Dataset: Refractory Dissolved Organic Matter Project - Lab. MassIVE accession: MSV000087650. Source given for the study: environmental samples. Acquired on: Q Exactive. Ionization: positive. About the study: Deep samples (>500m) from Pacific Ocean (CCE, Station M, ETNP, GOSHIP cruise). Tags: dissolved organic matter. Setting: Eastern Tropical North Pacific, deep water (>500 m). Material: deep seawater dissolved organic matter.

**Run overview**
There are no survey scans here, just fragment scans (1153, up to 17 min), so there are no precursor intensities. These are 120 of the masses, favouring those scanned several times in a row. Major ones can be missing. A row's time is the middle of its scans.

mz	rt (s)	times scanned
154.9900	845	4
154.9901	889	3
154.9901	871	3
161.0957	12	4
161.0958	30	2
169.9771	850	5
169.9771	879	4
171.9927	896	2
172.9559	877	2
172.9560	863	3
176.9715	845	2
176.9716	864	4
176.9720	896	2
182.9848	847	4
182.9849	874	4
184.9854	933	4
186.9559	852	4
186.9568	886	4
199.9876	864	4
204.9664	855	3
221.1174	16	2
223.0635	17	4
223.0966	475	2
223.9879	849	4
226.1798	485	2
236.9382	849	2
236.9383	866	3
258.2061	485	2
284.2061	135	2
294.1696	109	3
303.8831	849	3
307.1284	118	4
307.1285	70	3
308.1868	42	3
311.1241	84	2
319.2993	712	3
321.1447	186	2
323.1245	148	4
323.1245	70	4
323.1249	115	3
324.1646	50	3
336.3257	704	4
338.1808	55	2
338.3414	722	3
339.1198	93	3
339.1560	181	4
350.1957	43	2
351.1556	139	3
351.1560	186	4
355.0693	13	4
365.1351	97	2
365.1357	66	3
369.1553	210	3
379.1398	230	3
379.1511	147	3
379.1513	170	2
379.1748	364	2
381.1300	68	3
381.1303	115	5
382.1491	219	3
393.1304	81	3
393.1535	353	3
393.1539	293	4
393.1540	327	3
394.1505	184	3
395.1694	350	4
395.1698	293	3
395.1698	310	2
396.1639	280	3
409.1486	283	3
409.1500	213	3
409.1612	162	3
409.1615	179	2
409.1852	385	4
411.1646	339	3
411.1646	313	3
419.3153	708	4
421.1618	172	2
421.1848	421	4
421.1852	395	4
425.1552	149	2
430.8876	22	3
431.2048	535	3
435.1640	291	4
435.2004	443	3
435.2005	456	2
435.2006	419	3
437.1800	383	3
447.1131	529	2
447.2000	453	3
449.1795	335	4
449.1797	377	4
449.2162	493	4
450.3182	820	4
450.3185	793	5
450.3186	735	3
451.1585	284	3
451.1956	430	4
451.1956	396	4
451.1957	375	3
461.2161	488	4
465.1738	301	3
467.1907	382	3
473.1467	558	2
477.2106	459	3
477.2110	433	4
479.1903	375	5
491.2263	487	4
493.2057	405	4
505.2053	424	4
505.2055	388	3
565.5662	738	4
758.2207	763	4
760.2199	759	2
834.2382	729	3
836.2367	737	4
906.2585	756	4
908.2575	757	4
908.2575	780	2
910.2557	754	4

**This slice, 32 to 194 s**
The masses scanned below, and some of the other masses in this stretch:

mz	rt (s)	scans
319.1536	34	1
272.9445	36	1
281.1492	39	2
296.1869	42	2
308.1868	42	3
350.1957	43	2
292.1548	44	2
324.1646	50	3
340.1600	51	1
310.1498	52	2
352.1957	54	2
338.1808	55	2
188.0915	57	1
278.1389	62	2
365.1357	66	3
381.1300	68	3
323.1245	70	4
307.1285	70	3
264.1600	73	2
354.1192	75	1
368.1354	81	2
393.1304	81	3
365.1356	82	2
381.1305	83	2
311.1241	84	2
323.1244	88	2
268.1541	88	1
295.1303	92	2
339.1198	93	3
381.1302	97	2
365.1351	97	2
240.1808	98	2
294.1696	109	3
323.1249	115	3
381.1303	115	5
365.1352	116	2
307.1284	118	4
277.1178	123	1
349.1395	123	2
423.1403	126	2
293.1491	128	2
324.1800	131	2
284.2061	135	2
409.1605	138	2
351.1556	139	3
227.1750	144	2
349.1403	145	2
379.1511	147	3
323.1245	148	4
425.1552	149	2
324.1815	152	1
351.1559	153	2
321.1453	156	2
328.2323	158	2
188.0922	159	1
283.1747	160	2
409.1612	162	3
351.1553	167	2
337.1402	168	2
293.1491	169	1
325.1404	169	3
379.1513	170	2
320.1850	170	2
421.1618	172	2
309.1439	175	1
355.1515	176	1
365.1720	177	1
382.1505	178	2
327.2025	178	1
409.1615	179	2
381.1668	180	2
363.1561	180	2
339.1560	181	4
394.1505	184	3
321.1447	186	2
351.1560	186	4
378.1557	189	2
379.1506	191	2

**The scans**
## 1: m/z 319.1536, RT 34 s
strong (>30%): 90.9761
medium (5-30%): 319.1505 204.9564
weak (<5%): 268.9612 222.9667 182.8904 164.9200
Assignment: The ion is C18H23O5+. A better scan would help confirm this. Some main peaks are unassigned, so the spectrum may be mixed.

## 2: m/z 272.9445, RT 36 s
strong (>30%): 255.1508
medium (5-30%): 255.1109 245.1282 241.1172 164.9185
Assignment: Reads as inorganic or metal-containing ion. A better scan would help confirm this. (p = 0.77)

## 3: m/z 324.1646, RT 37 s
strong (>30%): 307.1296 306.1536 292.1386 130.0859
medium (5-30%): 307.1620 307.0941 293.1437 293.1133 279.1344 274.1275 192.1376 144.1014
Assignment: Tentative composition C13H26NO8+. This spectrum alone may not be enough to confirm it. (p = 0.60).
Peak assignments: 306.1536 C13H24NO7+ (loss of H2O); 292.1386 C12H22NO7+ (loss of CH4O); 274.1275 C12H20NO6+; 192.1376 C12H18NO+; 144.1014 C7H14NO2+; 130.0859 C6H12NO2+

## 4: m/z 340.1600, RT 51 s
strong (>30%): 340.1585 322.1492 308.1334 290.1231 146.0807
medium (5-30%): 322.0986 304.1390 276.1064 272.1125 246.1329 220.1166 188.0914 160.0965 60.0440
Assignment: Ion C13H26NO9+, likely [M+H]+ of C13H25NO9; structure open. (p = 0.99).
Peak assignments: 340.1585 C13H26NO9+ (precursor); 322.1492 C13H24NO8+ (loss of H2O); 308.1334 C12H22NO8+ (loss of CH4O); 304.1390 C13H22NO7+ (loss of 2 H2O); 290.1231 C12H20NO7+; 276.1064 C11H18NO7+; 272.1125 C12H18NO6+; 246.1329 C11H20NO5+ (loss of C2H6O4); 220.1166 C9H18NO5+; 188.0914 C8H14NO4+; 160.0965 C7H14NO3+; 146.0807 C6H12NO3+; 60.0440 C2H6NO+
Ranked candidates for C13H25NO9 [M+H]+: Camiglibose, COC1OC(CN2CC(O)C(O)C(O)C2CO)C(O)C(O)C1O 0.34; OCC1NC(CC2OC(CO)C(O)C(O)C2O)C(O)C(O)C1O 0.05; COC1OC(C)C(NC2OC(CO)C(O)C(O)C2O)C(O)C1O 0.04; none of these 0.57

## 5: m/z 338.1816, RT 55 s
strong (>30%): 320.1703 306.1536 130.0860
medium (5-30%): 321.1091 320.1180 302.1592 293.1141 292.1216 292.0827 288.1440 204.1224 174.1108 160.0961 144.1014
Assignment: Ion C14H28NO8+, likely [M+H]+ of C14H27NO8; structure open. (p = 0.94).
Peak assignments: 320.1703 C14H26NO7+ (loss of H2O); 306.1536 C13H24NO7+ (loss of CH4O); 302.1592 C14H24NO6+ (loss of 2 H2O); 288.1440 C13H22NO6+; 204.1224 C9H18NO4+; 174.1108 C8H16NO3+; 160.0961 C7H14NO3+; 144.1014 C7H14NO2+; 130.0860 C6H12NO2+

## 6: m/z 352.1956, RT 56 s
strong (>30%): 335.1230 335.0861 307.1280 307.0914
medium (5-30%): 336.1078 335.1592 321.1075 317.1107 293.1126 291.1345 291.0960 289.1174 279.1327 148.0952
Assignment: Tentative composition C15H30NO8+. This spectrum alone may not be enough to confirm it. Some main peaks are unassigned, so the spectrum may be mixed.

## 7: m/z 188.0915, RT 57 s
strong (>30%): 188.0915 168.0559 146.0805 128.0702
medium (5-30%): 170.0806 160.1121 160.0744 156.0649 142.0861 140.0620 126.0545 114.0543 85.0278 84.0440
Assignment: The ion is C8H14NO4+. (p = 1.00).
Peak assignments: 188.0915 C8H14NO4+ (precursor); 170.0806 C8H12NO3+ (loss of H2O); 156.0649 C7H10NO3+ (loss of CH4O); 146.0805 C6H12NO3+ (loss of C2H2O); 142.0861 C7H12NO2+ (loss of CH2O2); 128.0702 C6H10NO2+ (loss of C2H4O2); 126.0545 C6H8NO2+ (loss of C2H6O2); 114.0543 C5H8NO2+ (loss of C3H6O2); 85.0278 C4H5O2+; 84.0440 C4H6NO+

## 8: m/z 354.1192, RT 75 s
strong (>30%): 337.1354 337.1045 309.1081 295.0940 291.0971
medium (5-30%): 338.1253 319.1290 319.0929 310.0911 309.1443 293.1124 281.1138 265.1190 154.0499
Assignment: Small ions: 154.0499 C7H8NO3+.

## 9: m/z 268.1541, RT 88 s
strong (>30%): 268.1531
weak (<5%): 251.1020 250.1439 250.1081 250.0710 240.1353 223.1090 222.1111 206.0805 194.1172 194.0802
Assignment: Tentative composition C14H22NO4+.

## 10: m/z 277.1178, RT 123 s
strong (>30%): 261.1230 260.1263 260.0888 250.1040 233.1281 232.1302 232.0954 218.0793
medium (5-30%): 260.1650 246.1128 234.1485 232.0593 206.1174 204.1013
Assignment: Tentative composition C14H17N2O4+.

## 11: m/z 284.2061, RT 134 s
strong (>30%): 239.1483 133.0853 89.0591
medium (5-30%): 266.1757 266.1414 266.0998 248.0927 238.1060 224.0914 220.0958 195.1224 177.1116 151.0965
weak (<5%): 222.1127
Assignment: Ion C12H30NO6+, likely [M+NH4]+ of C12H26O6; structure open. (p = 0.92).
Peak assignments: 239.1483 C10H23O6+ (loss of C2H7N); 195.1224 C8H19O5+ (loss of C4H11NO); 151.0965 C6H15O4+; 133.0853 C6H13O3+; 89.0591 C4H9O2+
Ranked candidates for C12H26O6 [M+NH4]+: 3,6,9,12,15-Pentaoxaheptadecan-1-ol, CCOCCOCCOCCOCCOCCO 0.41; none of these 0.59

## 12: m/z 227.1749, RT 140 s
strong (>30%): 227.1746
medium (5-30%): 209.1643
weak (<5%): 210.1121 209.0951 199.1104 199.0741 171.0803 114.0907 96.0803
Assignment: Ion C12H23N2O2+, likely [M+H]+ of C12H22N2O2; structure open. (p = 0.77).
Peak assignments: 227.1746 C12H23N2O2+ (precursor); 209.1643 C12H21N2O+ (loss of H2O); 114.0907 C6H12NO+; 96.0803 C6H10N+
Ranked candidates for C12H22N2O2 [M+H]+: 1,8-diazacyclotetradeca-7,14-diene-7,14-diol, OC1=NCCCCCC(O)=NCCCCC1 0.11; 1,8-diazacyclotetradecane-2,7-dione, O=C1CCCCC(=O)NCCCCCCN1 0.05; none of these 0.84

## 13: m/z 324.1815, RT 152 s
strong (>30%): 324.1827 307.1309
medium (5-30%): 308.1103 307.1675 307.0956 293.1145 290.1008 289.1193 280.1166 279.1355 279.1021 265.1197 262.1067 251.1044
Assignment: No annotation.

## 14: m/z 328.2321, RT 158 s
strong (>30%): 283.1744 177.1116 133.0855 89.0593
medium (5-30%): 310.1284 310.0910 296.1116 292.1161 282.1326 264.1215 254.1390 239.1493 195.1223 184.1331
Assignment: Ion C14H34NO7+, likely [M+NH4]+ of C14H30O7; structure open. (p = 0.94).
Peak assignments: 283.1744 C12H27O7+ (loss of C2H7N); 195.1223 C8H19O5+; 177.1116 C8H17O4+; 133.0855 C6H13O3+; 89.0593 C4H9O2+

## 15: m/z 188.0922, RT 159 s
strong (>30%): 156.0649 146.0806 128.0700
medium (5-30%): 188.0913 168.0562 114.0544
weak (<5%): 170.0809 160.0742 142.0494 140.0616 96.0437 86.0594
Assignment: Ion C8H14NO4+, likely [M+H]+ of C8H13NO4; structure open. (p = 0.89).
Peak assignments: 188.0913 C8H14NO4+ (precursor); 156.0649 C7H10NO3+ (loss of CH4O); 146.0806 C6H12NO3+ (loss of C2H2O); 128.0700 C6H10NO2+ (loss of C2H4O2); 114.0544 C5H8NO2+ (loss of C3H6O2)
Ranked candidates for C8H13NO4 [M+H]+: methyl (2S,4R)-1-acetyl-4-hydroxypyrrolidine-2-carboxylate, COC(=O)C1CC(O)CN1C(C)=O 0.05; methyl (Z)-2-acetamido-4-methoxybut-2-enoate, COCC=C(NC(C)=O)C(=O)OC 0.05; none of these 0.90

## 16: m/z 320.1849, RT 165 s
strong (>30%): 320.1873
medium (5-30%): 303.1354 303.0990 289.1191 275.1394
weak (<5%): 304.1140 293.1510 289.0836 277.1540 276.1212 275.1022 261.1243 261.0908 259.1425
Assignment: Probably not a sample metabolite as such: calcium adduct ion, CaC12H30N3O4+. (p = 0.60)

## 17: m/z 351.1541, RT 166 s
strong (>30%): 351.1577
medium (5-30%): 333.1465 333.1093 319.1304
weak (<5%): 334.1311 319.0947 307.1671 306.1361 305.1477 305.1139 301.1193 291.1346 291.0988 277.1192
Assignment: Precursor loses CH2O2 to 305.1477.

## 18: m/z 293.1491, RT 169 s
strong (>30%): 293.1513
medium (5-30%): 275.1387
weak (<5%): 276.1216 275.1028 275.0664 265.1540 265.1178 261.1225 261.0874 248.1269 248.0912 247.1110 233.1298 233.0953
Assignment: Precursor loses H2O to 275.1387, CO to 265.1540, CH4O to 261.1225, CH3NO to 248.1269.

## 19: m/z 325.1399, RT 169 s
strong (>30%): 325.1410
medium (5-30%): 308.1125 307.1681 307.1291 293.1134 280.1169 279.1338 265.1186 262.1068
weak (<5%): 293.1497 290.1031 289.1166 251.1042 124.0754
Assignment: Precursor loses H2O to 307.1291, CH4O to 293.1134, CH3NO to 280.1169, CH2O2 to 279.1338. Small ions: 124.0754 C7H10NO+.

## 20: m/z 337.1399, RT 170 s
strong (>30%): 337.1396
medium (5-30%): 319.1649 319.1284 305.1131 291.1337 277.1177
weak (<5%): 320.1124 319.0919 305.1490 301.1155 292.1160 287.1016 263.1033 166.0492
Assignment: Tentative composition C16H21N2O6+. (p = 0.81).
Peak assignments: 337.1396 C16H21N2O6+ (precursor); 320.1124 C16H18NO6+ (loss of NH3); 319.1284 C16H19N2O5+ (loss of H2O); 305.1131 C15H17N2O5+ (loss of CH4O); 292.1160 C15H18NO5+ (loss of CH3NO); 291.1337 C15H19N2O4+ (loss of CH2O2); 287.1016 C15H15N2O4+; 277.1177 C14H17N2O4+ (loss of C2H4O2); 166.0492 C8H8NO3+

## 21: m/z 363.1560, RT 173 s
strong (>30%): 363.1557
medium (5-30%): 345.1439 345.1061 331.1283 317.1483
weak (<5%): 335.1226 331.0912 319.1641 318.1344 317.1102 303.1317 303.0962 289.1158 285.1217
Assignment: Precursor loses H2O to 345.1439, CH4O to 331.1283, CH3NO to 318.1344.

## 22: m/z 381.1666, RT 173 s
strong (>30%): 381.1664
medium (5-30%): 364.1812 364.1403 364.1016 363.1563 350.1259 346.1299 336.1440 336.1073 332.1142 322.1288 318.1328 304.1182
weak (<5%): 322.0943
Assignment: Tentative composition C19H21N6O3+. A better scan would help confirm this. (p = 0.69).
Peak assignments: 381.1664 C19H21N6O3+ (precursor); 364.1403 C19H18N5O3+ (loss of NH3); 363.1563 C19H19N6O2+ (loss of H2O); 336.1440 C18H18N5O2+ (loss of CH3NO); 336.1073 C17H14N5O3+ (loss of C2H7N); 332.1142 C18H14N5O2+; 322.1288 C17H16N5O2+ (loss of C2H5NO); 318.1328 C18H16N5O+ (loss of CH5NO2); 304.1182 C17H14N5O+ (loss of C2H7NO2)

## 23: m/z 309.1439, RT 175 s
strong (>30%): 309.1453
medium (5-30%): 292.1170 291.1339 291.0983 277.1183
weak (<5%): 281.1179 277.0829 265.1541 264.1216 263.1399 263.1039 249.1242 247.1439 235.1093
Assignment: Precursor loses NH3 to 292.1170, H2O to 291.1339, CH4O to 277.1183, CH3NO to 264.1216.

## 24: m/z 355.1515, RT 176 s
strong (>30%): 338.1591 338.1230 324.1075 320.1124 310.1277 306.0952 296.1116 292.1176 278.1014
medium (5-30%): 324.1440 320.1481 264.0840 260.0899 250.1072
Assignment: Tentative formulas, best first: C17H27N2O2S2+, score 0.13. Precursor loses CH5N to 324.1075.

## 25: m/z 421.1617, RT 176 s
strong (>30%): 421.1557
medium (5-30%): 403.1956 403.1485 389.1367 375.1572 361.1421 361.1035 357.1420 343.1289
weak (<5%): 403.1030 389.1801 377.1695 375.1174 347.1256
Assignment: Not annotated.

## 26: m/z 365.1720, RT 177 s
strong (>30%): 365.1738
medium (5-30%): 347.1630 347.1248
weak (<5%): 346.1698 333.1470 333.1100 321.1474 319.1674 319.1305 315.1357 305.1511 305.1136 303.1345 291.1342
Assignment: Precursor loses C2H6O to 319.1305, C2H4O2 to 305.1511.

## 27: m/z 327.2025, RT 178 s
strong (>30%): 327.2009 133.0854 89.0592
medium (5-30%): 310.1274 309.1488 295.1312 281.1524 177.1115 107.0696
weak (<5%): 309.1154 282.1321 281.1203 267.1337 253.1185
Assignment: Likely heptaethylene glycol, OCCOCCOCCOCCOCCOCCOCCO (C14H30O8, [M+H]+). (p = 0.84).
Peak assignments: 327.2009 C14H31O8+ (precursor); 177.1115 C8H17O4+ (piece *CCOCCOCCOCCO); 133.0854 C6H13O3+ (piece *CCOCCOCCO); 107.0696 C4H11O3+ (piece *OCCOCCO); 89.0592 C4H9O2+ (piece *CCOCCO)
Ranked candidates for C14H30O8 [M+H]+: heptaethylene glycol, OCCOCCOCCOCCOCCOCCOCCO 0.84; none of these 0.16

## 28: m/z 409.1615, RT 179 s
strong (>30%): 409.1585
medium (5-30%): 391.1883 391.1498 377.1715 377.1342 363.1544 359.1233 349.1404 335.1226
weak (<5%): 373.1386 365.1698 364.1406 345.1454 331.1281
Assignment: Tentative composition C22H26NaO6+. A better scan would help confirm this. (p = 0.71).
Peak assignments: 409.1585 C22H26NaO6+ (precursor); 391.1498 C22H24NaO5+ (loss of H2O); 377.1342 C21H22NaO5+ (loss of CH4O); 365.1698 C21H26NaO4+ (loss of CO2); 363.1544 C21H24NaO4+ (loss of CH2O2); 349.1404 C20H22NaO4+ (loss of C2H4O2); 345.1454 C21H22NaO3+ (loss of CH2O2 + H2O); 335.1226 C19H20NaO4+ (loss of C3H6O2); 331.1281 C20H20NaO3+ (loss of C2H6O3)

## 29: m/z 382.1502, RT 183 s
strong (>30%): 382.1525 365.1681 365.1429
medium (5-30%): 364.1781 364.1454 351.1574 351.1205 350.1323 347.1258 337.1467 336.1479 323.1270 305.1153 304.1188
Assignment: Reads as metal adduct ion. A better scan would help confirm this. (p = 0.71)

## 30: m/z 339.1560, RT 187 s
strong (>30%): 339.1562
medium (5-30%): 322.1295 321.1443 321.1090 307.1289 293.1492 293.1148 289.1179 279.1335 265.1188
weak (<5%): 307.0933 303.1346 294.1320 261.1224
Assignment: Tentative formulas, best first: C19H24NaO4+, score 0.14. Precursor loses H2O to 321.1443, CH4O to 307.1289, CH2O2 to 293.1492, C2H4O2 to 279.1335.

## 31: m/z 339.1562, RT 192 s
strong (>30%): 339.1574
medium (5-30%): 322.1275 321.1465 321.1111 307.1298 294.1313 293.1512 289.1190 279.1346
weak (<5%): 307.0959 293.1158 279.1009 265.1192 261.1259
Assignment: Precursor loses CH4O to 307.1298, CH2O2 to 293.1512, C2H4O2 to 279.1346.

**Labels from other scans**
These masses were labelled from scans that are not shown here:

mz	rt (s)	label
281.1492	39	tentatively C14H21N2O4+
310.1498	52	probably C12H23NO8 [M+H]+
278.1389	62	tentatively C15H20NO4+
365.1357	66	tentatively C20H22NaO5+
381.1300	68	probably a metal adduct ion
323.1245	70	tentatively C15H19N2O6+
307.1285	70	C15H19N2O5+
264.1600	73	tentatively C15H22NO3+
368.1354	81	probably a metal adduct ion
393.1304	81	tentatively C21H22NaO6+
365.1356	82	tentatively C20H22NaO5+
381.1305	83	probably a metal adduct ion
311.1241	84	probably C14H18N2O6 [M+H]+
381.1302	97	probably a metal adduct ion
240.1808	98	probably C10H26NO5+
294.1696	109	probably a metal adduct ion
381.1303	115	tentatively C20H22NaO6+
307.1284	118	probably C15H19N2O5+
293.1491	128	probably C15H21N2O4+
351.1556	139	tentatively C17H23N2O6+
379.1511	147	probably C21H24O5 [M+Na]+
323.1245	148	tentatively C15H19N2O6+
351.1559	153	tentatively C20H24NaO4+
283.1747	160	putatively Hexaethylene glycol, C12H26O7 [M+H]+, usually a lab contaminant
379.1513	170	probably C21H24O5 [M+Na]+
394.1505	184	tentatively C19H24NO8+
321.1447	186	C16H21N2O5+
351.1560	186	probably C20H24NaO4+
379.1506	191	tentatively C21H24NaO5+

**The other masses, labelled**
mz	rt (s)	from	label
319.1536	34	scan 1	probably C18H23O5+ (the spectrum may be mixed)
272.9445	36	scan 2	probably an inorganic or metal-containing ion
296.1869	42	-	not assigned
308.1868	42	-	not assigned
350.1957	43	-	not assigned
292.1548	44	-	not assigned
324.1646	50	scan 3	tentatively C13H26NO8+
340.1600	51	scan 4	probably C13H25NO9 [M+H]+
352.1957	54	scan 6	tentatively C15H30NO8+ (the spectrum may be mixed)
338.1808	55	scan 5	probably C14H27NO8 [M+H]+
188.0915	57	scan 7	C8H14NO4+
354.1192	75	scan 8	not assigned
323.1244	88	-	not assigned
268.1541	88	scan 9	tentatively C14H22NO4+
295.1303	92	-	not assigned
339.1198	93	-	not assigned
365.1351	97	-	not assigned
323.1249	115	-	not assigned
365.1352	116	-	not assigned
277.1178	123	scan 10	tentatively C14H17N2O4+
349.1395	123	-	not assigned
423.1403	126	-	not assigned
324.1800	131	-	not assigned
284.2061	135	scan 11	probably C12H26O6 [M+NH4]+, in a PEG-type series, so probably a contaminant
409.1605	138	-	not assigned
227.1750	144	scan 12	probably C12H22N2O2 [M+H]+
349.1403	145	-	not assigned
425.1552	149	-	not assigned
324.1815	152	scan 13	not assigned
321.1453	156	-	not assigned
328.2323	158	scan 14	probably C14H30O7 [M+NH4]+, in a PEG-type series, so probably a contaminant
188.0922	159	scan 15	probably C8H13NO4 [M+H]+
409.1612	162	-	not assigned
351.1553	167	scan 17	not assigned
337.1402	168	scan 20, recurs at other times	tentatively C16H21N2O6+ (perhaps background, or a peak's tail)
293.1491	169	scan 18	not assigned
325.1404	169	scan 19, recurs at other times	not assigned (perhaps background, or a peak's tail)
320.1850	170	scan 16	probably a calcium adduct ion
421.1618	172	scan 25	not assigned
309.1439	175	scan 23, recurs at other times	not assigned (perhaps background, or a peak's tail)
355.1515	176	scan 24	not assigned
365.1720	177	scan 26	not assigned
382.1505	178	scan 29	probably a metal adduct ion
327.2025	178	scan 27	likely heptaethylene glycol, C14H30O8 [M+H]+, usually a lab contaminant
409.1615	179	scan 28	tentatively C22H26NaO6+
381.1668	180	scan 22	tentatively C19H21N6O3+
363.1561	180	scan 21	not assigned
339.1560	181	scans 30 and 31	not assigned
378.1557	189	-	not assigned